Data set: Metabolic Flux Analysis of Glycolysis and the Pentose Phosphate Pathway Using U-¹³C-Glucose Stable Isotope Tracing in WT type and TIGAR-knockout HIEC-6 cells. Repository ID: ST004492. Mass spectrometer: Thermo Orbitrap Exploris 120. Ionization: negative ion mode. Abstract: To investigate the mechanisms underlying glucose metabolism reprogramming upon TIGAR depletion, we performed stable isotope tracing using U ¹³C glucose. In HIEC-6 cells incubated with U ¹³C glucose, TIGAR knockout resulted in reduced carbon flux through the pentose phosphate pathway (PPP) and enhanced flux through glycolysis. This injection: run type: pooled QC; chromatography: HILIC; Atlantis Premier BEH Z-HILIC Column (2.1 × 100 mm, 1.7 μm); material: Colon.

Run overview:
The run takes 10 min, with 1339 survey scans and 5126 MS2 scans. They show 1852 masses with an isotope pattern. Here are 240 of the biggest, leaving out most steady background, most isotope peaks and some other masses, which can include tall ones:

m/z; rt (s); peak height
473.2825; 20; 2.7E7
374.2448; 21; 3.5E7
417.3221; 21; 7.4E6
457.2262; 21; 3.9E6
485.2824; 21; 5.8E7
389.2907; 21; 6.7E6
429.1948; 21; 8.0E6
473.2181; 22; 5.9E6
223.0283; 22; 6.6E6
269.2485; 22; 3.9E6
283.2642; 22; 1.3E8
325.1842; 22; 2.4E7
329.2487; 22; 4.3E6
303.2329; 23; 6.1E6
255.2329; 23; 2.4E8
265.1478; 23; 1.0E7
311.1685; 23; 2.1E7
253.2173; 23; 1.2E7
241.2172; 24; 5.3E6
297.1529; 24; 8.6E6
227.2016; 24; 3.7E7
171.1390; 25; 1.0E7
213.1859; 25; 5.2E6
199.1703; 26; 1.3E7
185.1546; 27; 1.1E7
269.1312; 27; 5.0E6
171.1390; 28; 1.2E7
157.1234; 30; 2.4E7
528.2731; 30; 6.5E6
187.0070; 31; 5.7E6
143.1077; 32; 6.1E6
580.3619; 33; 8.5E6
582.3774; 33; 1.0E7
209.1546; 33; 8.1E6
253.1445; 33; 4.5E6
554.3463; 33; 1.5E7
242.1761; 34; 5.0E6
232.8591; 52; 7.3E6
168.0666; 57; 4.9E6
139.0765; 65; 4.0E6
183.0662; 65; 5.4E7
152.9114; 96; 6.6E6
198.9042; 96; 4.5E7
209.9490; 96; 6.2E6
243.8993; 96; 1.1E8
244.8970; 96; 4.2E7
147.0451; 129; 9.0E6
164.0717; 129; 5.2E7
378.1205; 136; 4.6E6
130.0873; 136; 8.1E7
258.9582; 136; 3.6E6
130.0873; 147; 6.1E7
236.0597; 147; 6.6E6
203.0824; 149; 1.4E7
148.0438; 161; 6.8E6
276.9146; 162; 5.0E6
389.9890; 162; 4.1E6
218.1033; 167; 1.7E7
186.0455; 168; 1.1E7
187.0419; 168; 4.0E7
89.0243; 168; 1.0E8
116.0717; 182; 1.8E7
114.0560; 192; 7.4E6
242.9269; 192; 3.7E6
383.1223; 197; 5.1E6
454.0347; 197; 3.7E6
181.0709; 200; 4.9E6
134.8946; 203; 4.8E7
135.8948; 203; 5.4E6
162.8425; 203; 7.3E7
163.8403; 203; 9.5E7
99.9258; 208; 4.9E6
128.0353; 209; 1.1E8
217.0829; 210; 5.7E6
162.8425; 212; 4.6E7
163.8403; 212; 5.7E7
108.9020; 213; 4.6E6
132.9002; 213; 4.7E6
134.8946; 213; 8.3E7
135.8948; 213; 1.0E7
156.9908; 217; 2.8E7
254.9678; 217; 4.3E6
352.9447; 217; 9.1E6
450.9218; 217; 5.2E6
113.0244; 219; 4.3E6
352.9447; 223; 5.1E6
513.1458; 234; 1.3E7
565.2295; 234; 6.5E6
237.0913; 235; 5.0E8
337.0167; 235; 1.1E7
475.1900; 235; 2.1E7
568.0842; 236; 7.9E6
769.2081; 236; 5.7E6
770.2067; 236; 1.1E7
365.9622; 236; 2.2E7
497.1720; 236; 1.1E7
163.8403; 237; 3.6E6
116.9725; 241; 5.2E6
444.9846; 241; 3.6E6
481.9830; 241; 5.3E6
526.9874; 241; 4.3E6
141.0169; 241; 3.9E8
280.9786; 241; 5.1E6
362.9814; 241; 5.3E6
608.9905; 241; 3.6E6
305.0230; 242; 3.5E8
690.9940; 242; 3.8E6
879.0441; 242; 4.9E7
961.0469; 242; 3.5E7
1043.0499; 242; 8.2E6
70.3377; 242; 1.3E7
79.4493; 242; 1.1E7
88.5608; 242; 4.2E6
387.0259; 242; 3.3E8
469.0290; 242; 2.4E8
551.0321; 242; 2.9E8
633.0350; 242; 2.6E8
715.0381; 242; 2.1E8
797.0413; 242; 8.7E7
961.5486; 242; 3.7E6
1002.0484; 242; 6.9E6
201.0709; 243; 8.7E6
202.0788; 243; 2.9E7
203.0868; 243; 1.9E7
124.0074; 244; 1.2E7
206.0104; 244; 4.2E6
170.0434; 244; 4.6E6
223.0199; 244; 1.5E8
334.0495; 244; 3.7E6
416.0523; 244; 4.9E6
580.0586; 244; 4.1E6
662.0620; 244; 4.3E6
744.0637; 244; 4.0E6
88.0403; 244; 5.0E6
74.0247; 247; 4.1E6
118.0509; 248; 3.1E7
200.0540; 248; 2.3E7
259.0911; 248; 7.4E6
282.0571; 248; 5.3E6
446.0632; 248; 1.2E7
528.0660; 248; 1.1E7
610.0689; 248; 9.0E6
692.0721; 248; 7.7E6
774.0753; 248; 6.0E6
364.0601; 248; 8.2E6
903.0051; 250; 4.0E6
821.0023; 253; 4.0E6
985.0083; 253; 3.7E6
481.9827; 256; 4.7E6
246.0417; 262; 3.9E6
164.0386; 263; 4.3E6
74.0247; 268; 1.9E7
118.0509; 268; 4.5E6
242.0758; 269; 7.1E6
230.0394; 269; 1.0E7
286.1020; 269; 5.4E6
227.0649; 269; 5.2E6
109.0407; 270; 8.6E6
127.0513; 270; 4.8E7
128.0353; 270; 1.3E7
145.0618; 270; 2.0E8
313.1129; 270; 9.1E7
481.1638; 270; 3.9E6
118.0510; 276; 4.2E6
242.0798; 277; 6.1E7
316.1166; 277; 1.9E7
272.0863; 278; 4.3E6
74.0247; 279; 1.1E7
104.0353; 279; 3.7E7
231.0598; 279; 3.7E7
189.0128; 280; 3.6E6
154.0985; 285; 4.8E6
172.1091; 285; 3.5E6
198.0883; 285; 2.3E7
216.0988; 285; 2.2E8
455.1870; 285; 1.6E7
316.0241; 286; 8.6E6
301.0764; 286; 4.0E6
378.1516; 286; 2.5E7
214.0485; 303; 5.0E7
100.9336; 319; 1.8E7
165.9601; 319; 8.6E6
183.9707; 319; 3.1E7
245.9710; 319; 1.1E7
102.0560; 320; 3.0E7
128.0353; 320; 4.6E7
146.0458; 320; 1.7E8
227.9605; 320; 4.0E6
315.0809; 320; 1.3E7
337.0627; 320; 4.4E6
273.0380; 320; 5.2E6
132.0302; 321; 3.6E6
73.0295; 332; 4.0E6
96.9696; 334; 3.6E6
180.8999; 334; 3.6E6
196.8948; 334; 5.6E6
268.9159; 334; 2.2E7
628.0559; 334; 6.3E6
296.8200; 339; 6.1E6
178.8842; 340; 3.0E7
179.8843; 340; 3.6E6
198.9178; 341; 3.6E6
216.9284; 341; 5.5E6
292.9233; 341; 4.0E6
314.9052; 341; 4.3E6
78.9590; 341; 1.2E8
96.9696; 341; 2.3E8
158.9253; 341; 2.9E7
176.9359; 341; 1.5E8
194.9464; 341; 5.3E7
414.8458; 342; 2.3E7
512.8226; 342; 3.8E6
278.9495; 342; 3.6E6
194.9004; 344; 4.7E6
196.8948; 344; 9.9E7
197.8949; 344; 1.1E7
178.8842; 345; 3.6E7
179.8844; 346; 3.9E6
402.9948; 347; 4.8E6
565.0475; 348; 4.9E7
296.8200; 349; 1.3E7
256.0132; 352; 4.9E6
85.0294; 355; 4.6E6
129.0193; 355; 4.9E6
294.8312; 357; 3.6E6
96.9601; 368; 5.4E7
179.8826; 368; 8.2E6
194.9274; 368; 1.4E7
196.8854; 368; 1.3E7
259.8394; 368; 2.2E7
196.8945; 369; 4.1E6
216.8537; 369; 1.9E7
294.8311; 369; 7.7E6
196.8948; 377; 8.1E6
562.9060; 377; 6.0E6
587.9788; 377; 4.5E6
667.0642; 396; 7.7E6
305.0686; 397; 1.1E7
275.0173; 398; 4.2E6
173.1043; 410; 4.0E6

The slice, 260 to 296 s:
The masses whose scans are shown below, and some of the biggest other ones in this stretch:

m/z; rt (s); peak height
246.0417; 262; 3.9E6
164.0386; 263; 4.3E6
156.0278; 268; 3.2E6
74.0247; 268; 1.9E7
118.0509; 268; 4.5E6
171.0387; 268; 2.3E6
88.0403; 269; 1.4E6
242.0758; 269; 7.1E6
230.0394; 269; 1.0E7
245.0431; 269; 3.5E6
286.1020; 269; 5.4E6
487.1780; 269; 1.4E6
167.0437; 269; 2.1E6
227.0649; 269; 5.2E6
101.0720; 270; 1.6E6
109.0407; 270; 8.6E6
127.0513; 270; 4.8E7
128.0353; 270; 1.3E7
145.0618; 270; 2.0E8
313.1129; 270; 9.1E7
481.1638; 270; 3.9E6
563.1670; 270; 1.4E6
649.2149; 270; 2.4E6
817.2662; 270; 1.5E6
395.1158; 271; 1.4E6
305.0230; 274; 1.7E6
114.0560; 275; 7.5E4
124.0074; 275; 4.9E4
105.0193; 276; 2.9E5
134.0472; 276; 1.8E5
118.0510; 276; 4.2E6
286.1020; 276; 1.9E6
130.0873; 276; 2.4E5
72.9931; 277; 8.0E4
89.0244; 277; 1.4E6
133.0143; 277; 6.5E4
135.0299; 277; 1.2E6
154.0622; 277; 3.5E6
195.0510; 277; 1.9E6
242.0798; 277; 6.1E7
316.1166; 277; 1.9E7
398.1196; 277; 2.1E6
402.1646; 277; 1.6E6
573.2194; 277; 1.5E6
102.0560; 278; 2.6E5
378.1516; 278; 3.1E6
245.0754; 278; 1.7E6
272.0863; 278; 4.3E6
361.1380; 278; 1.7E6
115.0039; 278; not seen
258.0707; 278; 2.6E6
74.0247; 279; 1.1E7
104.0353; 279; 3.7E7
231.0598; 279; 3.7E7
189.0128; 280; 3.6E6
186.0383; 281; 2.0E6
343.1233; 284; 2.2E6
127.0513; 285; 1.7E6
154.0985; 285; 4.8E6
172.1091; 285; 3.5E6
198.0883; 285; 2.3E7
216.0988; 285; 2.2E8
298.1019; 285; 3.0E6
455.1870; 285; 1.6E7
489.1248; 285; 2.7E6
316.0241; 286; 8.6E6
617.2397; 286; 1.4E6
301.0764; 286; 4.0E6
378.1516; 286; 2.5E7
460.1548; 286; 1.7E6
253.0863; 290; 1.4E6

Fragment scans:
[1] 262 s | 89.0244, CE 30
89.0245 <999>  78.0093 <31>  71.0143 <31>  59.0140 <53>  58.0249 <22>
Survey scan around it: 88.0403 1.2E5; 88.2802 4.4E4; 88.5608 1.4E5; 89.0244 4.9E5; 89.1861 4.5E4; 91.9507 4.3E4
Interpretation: Composition C3H5O3-; not identified further. May be an in-source fragment.
Assigned peaks: 59.0140 = C2H3O2- loss of CH2O; 71.0143 = C3H3O2- loss of H2O; 89.0245 = precursor

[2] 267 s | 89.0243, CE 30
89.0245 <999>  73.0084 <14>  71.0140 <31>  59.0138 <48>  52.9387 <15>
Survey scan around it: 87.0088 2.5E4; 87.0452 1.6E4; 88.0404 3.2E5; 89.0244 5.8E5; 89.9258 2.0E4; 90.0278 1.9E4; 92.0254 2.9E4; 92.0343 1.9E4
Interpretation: Composition C3H5O3-; not identified further. May be an in-source fragment.
Assigned peaks: 59.0138 = C2H3O2- loss of CH2O; 71.0140 = C3H3O2- loss of H2O; 89.0245 = precursor

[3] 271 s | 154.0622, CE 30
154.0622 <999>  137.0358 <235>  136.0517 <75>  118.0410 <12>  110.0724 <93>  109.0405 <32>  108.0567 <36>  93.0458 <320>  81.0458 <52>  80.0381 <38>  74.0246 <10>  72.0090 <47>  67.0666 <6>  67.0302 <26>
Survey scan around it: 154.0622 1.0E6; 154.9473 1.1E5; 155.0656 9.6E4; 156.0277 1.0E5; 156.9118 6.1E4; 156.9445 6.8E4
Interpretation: [M-H]- of histidine (C6H9N3O2); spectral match. NC(Cc1c[nH]cn1)C(=O)O. Belongs to Carboxylic acids and derivatives.
Assigned peaks: 67.0302 = C3H3N2- loss of C3H5NO2; 72.0090 = C2H2NO2- loss of C4H6N2; 80.0381 = C4H4N2-•; 81.0458 = C4H5N2- loss of C2H3NO2; 93.0458 = C5H5N2- loss of CH3NO2; 108.0567 = C5H6N3- loss of CH2O2; 109.0405 = C5H5N2O- loss of CH3NO; 110.0724 = C5H8N3- loss of CO2; 118.0410 = C6H4N3- loss of 2 H2O; 136.0517 = C6H6N3O- loss of H2O; 137.0358 = C6H5N2O2- loss of NH3; 154.0622 = precursor

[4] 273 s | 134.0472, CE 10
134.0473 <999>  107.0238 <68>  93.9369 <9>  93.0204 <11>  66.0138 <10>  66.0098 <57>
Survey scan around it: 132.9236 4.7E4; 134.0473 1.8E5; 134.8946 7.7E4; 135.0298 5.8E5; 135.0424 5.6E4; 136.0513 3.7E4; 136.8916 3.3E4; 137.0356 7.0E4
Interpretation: Composition C5H4N5-; not identified further.

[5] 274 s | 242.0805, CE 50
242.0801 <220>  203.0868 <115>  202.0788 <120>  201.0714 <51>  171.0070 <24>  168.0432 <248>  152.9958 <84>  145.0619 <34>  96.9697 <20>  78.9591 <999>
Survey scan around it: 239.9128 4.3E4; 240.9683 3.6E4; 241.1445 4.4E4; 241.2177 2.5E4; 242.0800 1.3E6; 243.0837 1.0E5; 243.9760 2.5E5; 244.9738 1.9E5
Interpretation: Composition C7H17NO6P-; not identified further.
Assigned peaks: 78.9591 = O3P- loss of C7H17NO3; 152.9958 = C3H6O5P- loss of C4H11NO; 168.0432 = C4H11NO4P- loss of C3H6O2; 242.0801 = precursor

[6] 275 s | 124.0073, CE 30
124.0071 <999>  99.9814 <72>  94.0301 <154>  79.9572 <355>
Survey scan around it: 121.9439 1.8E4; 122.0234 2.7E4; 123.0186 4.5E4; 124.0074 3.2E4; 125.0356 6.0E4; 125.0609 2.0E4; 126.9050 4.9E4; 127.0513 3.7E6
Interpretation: Likely formula C2H7NO3S ([M-H]-, ion C2H6NO3S-).
Candidates for C2H7NO3S [M-H]-, with the chance of each: 48% Taurine, NCCS(=O)(=O)O; 4% N-hydroxyethanesulfonimidic acid, CCS(=O)(O)=NO; 3% dimethylsulfamic acid, CN(C)S(=O)(=O)O; 45% not listed

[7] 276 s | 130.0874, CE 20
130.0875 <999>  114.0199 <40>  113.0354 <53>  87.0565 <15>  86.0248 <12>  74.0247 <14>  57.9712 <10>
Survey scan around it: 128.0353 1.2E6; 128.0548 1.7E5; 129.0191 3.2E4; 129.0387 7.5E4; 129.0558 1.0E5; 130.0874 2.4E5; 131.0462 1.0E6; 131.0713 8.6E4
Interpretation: Tentative composition C6H12NO2-.

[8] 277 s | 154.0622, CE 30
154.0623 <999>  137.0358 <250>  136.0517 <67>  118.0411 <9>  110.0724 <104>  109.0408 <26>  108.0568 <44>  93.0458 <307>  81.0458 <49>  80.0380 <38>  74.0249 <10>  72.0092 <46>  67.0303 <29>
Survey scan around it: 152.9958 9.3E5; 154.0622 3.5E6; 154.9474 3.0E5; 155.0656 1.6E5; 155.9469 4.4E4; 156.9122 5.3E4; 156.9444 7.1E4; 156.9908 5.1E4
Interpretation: histidine, C6H9N3O2, [M-H]-, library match (level 2). SMILES NC(Cc1c[nH]cn1)C(=O)O. Belongs to Organic acids and derivatives / Carboxylic acids and derivatives.
Assigned peaks: 67.0303 = C3H3N2- loss of C3H5NO2; 72.0092 = C2H2NO2- loss of C4H6N2; 80.0380 = C4H4N2-•; 81.0458 = C4H5N2- loss of C2H3NO2; 93.0458 = C5H5N2- loss of CH3NO2; 108.0568 = C5H6N3- loss of CH2O2; 109.0408 = C5H5N2O- loss of CH3NO; 110.0724 = C5H8N3- loss of CO2; 118.0411 = C6H4N3- loss of 2 H2O; 136.0517 = C6H6N3O- loss of H2O; 137.0358 = C6H5N2O2- loss of NH3; 154.0623 = precursor

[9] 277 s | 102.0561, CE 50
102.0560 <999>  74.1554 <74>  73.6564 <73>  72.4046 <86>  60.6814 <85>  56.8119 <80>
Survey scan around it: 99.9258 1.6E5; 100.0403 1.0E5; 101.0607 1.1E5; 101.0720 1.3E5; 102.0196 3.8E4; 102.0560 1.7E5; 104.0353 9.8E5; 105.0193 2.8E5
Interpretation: Tentative composition C4H8NO2-. This ion alone may not settle the call.

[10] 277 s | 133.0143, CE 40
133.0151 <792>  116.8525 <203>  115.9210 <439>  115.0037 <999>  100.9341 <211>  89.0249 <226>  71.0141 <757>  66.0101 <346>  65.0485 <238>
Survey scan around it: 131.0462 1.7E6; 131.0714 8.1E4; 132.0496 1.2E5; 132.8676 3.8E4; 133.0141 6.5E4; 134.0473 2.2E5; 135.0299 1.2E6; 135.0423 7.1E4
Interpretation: Composition C4H5O5-; not identified further.
Assigned peaks: 71.0141 = C3H3O2- loss of CH2O3; 89.0249 = C3H5O3- loss of CO2; 115.0037 = C4H3O4- loss of H2O; 133.0151 = precursor

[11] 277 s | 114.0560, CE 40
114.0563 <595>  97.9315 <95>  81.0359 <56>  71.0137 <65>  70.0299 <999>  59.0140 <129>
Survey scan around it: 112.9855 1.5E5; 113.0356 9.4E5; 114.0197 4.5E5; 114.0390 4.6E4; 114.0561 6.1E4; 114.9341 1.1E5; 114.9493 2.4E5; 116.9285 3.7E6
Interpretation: Likely formula C5H9NO2 ([M-H]-, ion C5H8NO2-). The spectrum may be mixed.
Assigned peaks: 59.0140 = C2H3O2- loss of C3H5N; 70.0299 = C3H4NO- loss of C2H4O; 71.0137 = C3H3O2- loss of C2H5N; 114.0563 = precursor

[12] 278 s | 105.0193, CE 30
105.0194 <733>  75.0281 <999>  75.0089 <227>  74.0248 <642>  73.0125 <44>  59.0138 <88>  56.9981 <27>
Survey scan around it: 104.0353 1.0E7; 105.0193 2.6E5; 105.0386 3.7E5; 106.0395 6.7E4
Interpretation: Composition C3H5O4-; not identified further. The spectrum may be mixed.

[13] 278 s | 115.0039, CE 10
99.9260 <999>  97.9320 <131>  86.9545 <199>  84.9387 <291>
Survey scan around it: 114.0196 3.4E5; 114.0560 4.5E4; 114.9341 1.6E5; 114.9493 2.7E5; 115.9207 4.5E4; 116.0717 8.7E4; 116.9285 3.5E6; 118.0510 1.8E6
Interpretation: Likely formula C4H4O4 ([M-H]-, ion C4H3O4-).

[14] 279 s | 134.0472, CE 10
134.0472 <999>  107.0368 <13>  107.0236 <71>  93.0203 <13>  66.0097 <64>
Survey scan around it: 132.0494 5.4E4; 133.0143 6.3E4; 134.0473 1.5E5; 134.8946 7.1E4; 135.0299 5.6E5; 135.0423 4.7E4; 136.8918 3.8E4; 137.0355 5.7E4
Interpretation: Composition C5H4N5-; not identified further.
Assigned peaks: 107.0368 = C4H3N4- loss of HCN; 134.0472 = precursor

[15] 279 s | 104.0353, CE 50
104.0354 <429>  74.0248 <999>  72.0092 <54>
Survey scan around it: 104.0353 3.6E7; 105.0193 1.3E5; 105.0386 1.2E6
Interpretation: Best structure, with high confidence: SERINE, NC(CO)C(=O)O (C3H7NO3, [M-H]-). Likely class: Carboxylic acids and derivatives.
Assigned peaks: 72.0092 = C2H2NO2- loss of CH4O; 74.0248 = C2H4NO2- glycinate; 104.0354 = precursor
Candidates for C3H7NO3 [M-H]-, with the chance of each: 91% SERINE, NC(CO)C(=O)O; 9% not listed

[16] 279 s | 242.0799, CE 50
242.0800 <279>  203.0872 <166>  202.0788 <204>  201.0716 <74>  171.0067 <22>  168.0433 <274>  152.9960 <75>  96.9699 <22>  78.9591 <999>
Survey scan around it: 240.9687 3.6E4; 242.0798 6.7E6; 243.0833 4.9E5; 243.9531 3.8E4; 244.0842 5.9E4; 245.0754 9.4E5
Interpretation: Composition C7H17NO6P-; not identified further.
Assigned peaks: 78.9591 = O3P- loss of C7H17NO3; 152.9960 = C3H6O5P- loss of C4H11NO; 168.0433 = C4H11NO4P- loss of C3H6O2; 242.0800 = precursor

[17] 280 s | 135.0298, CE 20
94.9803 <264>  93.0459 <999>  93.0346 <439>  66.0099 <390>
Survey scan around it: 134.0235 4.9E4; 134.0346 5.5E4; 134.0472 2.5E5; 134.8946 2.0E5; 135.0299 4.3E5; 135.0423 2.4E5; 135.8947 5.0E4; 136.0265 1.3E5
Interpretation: Composition C4H7O5-; not identified further. Some main peaks are unassigned, so the spectrum may be mixed. The spectrum may be mixed.

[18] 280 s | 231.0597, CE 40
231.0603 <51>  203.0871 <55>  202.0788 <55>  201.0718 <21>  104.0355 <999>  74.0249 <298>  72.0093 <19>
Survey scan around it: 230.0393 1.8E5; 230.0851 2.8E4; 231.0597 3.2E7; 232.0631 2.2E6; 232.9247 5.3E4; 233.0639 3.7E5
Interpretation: Comes out with scan 15, and together they fit one molecule, C3H7NO3, as [M-H]- there and [2M+Na-2H]- here. Going by this scan only: Fragments with one fitting formula: 104.0355 C3H6NO3-, 74.0249 C2H4NO2-. Commonly read as 74.0249 (glycinate), though other structures fit. No formula scored well. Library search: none.

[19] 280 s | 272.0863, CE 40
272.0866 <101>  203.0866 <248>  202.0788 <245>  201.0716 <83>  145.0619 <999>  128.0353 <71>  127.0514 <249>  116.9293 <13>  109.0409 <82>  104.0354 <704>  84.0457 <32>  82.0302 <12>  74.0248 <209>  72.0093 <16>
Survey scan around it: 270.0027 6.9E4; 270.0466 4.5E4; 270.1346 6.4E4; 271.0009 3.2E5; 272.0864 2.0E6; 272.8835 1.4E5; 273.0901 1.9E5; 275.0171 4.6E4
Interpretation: Fragments with one fitting formula: 145.0619 C5H9N2O3-, 128.0353 C5H6NO3-, 127.0514 C5H7N2O2-, 109.0409 C5H5N2O-, 104.0354 C3H6NO3-, 74.0248 C2H4NO2-. Commonly read as 74.0248 (glycinate), though other structures fit. No formula scored well. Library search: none.

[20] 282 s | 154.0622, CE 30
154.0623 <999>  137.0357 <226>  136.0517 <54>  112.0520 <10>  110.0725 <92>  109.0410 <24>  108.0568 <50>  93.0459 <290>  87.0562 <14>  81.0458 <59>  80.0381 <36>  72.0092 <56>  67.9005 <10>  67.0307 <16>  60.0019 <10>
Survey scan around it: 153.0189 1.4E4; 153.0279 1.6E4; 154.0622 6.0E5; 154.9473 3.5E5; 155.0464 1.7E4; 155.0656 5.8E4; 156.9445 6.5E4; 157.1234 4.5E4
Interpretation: Level 2: histidine | C6H9N3O2 | [M-H]- | NC(Cc1c[nH]cn1)C(=O)O. (Carboxylic acids and derivatives).
Assigned peaks: 67.0307 = C3H3N2- loss of C3H5NO2; 72.0092 = C2H2NO2- loss of C4H6N2; 80.0381 = C4H4N2-•; 81.0458 = C4H5N2- loss of C2H3NO2; 93.0459 = C5H5N2- loss of CH3NO2; 108.0568 = C5H6N3- loss of CH2O2; 109.0410 = C5H5N2O- loss of CH3NO; 110.0725 = C5H8N3- loss of CO2; 136.0517 = C6H6N3O- loss of H2O; 137.0357 = C6H5N2O2- loss of NH3; 154.0623 = precursor

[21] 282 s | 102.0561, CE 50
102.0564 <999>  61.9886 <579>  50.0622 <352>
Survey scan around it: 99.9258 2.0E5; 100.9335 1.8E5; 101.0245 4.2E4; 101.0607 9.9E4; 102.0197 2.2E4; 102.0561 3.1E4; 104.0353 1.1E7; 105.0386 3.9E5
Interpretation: Tentative composition C4H8NO2-. This ion alone may not settle the call.

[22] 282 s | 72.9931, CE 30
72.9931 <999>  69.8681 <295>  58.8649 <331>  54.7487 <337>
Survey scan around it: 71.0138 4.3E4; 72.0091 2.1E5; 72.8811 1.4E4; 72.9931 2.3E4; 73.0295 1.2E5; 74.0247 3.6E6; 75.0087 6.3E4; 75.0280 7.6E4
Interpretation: Composition C2HO3-; not identified further. This ion alone may not settle the call. The spectrum may be mixed.

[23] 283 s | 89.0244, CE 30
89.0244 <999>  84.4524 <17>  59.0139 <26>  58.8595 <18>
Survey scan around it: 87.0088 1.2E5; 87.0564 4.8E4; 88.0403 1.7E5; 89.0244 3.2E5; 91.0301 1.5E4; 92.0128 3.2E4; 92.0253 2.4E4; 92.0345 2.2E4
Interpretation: Composition C3H5O3-; not identified further. A better scan would help confirm this.

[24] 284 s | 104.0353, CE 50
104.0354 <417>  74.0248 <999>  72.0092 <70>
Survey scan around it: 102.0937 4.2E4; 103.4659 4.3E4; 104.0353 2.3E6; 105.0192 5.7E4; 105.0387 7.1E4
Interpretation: Best structure, with high confidence: SERINE, NC(CO)C(=O)O (C3H7NO3, [M-H]-). Likely class: Carboxylic acids and derivatives.
Assigned peaks: 72.0092 = C2H2NO2- loss of CH4O; 74.0248 = C2H4NO2- glycinate; 104.0354 = precursor
Candidates for C3H7NO3 [M-H]-, with the chance of each: 91% SERINE, NC(CO)C(=O)O; 9% not listed

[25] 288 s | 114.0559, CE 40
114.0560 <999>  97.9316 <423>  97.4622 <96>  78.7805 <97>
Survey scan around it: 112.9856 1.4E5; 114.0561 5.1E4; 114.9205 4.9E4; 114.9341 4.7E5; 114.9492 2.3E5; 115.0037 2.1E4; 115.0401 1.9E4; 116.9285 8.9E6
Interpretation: Tentative composition C5H8NO2-. A better scan would help confirm this.

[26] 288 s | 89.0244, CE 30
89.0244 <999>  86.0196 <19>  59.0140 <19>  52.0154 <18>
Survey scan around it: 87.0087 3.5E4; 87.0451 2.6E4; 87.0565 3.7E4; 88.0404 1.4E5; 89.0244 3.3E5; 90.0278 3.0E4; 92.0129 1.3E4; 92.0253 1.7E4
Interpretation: Likely formula C3H6O3 ([M-H]-, ion C3H5O3-).

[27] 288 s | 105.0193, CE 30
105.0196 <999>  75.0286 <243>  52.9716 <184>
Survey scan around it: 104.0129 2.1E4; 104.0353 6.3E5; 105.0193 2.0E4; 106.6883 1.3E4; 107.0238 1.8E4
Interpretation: Composition C3H5O4-; not identified further. A better scan would help confirm this.

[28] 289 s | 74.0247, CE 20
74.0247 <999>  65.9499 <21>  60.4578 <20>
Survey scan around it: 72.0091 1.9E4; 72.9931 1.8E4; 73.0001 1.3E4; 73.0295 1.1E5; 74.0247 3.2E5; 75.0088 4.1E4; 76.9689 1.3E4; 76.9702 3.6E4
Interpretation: Appears at about the same time as scan 15, which has this ion among its fragments, so it may be a piece formed before the scan. Going by this scan only: Composition C2H4NO2-; not identified further. May be an in-source fragment.

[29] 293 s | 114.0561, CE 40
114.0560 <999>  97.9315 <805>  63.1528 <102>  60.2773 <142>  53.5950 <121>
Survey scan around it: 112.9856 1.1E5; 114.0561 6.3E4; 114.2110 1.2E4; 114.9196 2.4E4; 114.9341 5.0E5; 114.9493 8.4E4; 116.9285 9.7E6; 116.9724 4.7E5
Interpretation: Tentative composition C5H8NO2-. A better scan would help confirm this. Some main peaks are unassigned, so the spectrum may be mixed.

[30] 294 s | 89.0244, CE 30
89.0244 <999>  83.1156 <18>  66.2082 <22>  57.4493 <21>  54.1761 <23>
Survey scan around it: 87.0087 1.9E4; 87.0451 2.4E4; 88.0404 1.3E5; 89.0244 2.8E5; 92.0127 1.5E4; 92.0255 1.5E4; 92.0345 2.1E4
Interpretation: Composition C3H5O3-; not identified further. A better scan would help confirm this.

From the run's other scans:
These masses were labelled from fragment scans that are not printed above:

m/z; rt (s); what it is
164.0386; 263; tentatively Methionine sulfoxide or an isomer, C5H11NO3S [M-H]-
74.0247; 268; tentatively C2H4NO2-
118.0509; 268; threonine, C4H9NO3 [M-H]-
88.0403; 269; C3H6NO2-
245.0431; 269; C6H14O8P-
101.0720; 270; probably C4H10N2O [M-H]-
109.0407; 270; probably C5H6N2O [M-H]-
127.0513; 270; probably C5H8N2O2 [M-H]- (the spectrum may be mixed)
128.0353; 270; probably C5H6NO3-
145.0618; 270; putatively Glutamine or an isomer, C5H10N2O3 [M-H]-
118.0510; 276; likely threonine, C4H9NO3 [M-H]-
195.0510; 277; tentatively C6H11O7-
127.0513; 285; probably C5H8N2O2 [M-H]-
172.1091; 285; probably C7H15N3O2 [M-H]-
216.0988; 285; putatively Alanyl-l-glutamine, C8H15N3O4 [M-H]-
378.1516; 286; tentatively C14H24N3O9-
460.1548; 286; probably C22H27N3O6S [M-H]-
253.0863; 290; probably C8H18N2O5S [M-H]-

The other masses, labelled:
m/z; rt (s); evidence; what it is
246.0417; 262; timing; probably [M-H+CH3COONa]- of the molecule that gives 164.0386 (tentatively Methionine sulfoxide or an isomer)
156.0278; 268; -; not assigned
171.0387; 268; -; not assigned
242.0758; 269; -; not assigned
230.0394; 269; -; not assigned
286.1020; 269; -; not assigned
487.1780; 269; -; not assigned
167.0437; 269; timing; probably [M+Na-2H]- of the molecule that gives 145.0618 (putatively Glutamine or an isomer)
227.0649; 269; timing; probably [M-H+CH3COONa]- of the molecule that gives 145.0618 (putatively Glutamine or an isomer)
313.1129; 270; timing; probably [2M+Na-2H]- of the molecule that gives 145.0618 (putatively Glutamine or an isomer)
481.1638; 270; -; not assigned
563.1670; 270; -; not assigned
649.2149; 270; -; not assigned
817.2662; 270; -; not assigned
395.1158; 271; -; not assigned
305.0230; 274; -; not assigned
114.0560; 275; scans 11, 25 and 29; probably C5H9NO2 [M-H]- (the spectrum may be mixed)
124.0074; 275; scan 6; probably C2H7NO3S [M-H]-
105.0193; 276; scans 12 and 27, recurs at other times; probably C3H5O4- (the spectrum may be mixed) (perhaps background, or a peak's tail)
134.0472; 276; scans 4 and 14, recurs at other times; C5H4N5- (perhaps background, or a peak's tail)
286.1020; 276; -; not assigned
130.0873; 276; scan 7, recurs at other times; tentatively C6H12NO2- (perhaps background, or a peak's tail)
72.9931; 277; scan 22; probably C2HO3- (the spectrum may be mixed)
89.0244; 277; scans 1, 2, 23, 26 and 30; probably C3H6O3 [M-H]-
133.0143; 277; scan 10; C4H5O5-
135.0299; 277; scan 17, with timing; probably [M+HCOO]- of the molecule that gives 89.0244 (C3H6O3)
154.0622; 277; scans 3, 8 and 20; putatively histidine, C6H9N3O2 [M-H]-
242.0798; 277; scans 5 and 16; C7H17NO6P-
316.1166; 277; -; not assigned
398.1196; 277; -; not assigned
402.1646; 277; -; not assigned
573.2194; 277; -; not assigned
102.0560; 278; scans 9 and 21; tentatively C4H8NO2-
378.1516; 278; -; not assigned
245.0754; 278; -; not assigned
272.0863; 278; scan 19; not assigned
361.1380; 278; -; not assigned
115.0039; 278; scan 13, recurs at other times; probably C4H4O4 [M-H]- (not in the survey scan, so doubtful) (perhaps background, or a peak's tail)
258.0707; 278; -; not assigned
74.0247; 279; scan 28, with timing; C2H4NO2-, probably an in-source fragment of the molecule that gives 104.0353 (SERINE)
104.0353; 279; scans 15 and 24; SERINE, C3H7NO3 [M-H]-
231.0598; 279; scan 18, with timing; probably [2M+Na-2H]- of the molecule that gives 104.0353 (SERINE)
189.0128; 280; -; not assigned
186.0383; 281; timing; probably [M-H+CH3COONa]- of the molecule that gives 104.0353 (SERINE)
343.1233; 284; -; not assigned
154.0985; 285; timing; probably [M-H-H2O]- of the molecule that gives 172.1091 (C7H15N3O2)
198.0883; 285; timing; probably [M-H-H2O]- of the molecule that gives 216.0988 (putatively Alanyl-l-glutamine)
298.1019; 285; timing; probably [M-H+CH3COONa]- of the molecule that gives 216.0988 (putatively Alanyl-l-glutamine)
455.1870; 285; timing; probably [2M+Na-2H]- of the molecule that gives 216.0988 (putatively Alanyl-l-glutamine)
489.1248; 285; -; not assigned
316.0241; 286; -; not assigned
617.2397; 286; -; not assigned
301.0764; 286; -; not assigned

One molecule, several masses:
- At 263 s, 2 masses probably come from one molecule, tentatively Methionine sulfoxide or an isomer (C5H11NO3S): 164.0386 [M-H]- and 246.0417 [M-H+CH3COONa]-.
- At 270 s, 4 masses probably come from one molecule, putatively Glutamine or an isomer (C5H10N2O3): 145.0618 [M-H]-, 167.0437 [M+Na-2H]-, 227.0649 [M-H+CH3COONa]- and 313.1129 [2M+Na-2H]-.
- At 277 s, 2 masses probably come from one molecule, C3H6O3: 89.0244 [M-H]- and 135.0299 [M+HCOO]-.
- At 279 s, 4 masses probably come from one molecule, SERINE (C3H7NO3): 104.0353 [M-H]-, 186.0383 [M-H+CH3COONa]-, 231.0598 [2M+Na-2H]- and 74.0247 fragment.
- At 285 s, 4 masses probably come from one molecule, putatively Alanyl-l-glutamine (C8H15N3O4): 216.0988 [M-H]-, 298.1019 [M-H+CH3COONa]-, 198.0883 [M-H-H2O]- and 455.1870 [2M+Na-2H]-.
- At 285 s, 2 masses probably come from one molecule, C7H15N3O2: 172.1091 [M-H]- and 154.0985 [M-H-H2O]-.